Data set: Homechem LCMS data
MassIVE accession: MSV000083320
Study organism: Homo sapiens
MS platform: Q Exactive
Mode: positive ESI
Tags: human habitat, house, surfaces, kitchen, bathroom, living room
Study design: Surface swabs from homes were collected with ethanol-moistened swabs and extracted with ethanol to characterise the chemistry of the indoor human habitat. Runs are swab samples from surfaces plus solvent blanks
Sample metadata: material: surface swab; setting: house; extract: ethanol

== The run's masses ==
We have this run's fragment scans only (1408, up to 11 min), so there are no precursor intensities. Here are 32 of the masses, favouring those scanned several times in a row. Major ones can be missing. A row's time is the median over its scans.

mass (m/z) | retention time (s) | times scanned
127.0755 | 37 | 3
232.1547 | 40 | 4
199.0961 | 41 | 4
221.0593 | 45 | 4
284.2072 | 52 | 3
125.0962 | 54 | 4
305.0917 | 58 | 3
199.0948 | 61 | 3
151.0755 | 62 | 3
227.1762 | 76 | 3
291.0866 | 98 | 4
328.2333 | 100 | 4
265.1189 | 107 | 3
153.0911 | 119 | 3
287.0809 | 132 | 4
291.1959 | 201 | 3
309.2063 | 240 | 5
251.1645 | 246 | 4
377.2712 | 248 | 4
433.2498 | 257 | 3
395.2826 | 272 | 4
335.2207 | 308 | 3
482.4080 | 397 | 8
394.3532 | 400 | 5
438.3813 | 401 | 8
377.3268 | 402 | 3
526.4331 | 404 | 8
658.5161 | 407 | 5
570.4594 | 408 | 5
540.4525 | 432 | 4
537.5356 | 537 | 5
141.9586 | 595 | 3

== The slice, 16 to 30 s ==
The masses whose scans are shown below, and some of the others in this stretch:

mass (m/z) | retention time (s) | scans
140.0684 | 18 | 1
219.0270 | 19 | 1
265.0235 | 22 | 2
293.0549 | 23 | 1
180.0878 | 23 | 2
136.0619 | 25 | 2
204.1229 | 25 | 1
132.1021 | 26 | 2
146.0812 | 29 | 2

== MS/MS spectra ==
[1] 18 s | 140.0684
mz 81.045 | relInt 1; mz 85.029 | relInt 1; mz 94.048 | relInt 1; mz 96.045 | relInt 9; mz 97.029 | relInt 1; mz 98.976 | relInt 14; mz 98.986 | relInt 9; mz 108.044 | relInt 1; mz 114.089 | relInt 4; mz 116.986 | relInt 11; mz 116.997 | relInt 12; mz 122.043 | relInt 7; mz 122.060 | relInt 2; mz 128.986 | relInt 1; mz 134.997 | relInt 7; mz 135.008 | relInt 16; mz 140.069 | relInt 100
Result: Composition C5H11NNaO2+; not identified further. This ion alone may not settle the call.

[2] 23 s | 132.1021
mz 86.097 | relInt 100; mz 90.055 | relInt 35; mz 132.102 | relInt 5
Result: [M+H]+ of C6H13NO2; a weak lead is Leucine, CC(C)CC(N)C(=O)O or something close to it. Estimated probability 0.55. Class: Carboxylic acids and derivatives.
Peak formulas, by exact mass:
86.097 C5H12N+ loss of CH2O2
90.055 C3H8NO2+ loss of C3H6
132.102 precursor

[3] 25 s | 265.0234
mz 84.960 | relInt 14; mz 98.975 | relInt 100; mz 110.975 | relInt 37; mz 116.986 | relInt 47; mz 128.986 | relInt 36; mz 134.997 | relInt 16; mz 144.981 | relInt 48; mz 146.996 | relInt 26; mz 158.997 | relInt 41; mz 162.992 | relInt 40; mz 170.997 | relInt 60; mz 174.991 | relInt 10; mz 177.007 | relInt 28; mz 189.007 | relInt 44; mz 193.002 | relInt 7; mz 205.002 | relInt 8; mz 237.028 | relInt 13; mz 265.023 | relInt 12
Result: Reads as calcium adduct ion (CaC7H13O8+). Estimated probability 0.97.

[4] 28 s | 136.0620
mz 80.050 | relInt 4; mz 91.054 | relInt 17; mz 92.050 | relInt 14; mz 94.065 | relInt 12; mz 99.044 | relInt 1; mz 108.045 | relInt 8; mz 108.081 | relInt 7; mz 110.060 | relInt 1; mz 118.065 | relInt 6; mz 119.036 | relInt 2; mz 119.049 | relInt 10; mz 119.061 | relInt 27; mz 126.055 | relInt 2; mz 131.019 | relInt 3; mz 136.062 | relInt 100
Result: Tentative composition C5H6N5+.

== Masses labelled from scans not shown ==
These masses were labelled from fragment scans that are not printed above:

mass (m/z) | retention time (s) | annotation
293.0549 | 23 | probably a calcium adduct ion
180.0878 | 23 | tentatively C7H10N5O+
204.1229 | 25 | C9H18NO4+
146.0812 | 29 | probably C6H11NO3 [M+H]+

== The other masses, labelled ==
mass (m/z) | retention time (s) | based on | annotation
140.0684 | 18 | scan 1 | probably C5H11NNaO2+
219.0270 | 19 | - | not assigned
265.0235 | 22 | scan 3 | probably a calcium adduct ion
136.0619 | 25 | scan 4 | tentatively C5H6N5+
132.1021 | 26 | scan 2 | tentatively Leucine or an isomer, C6H13NO2 [M+H]+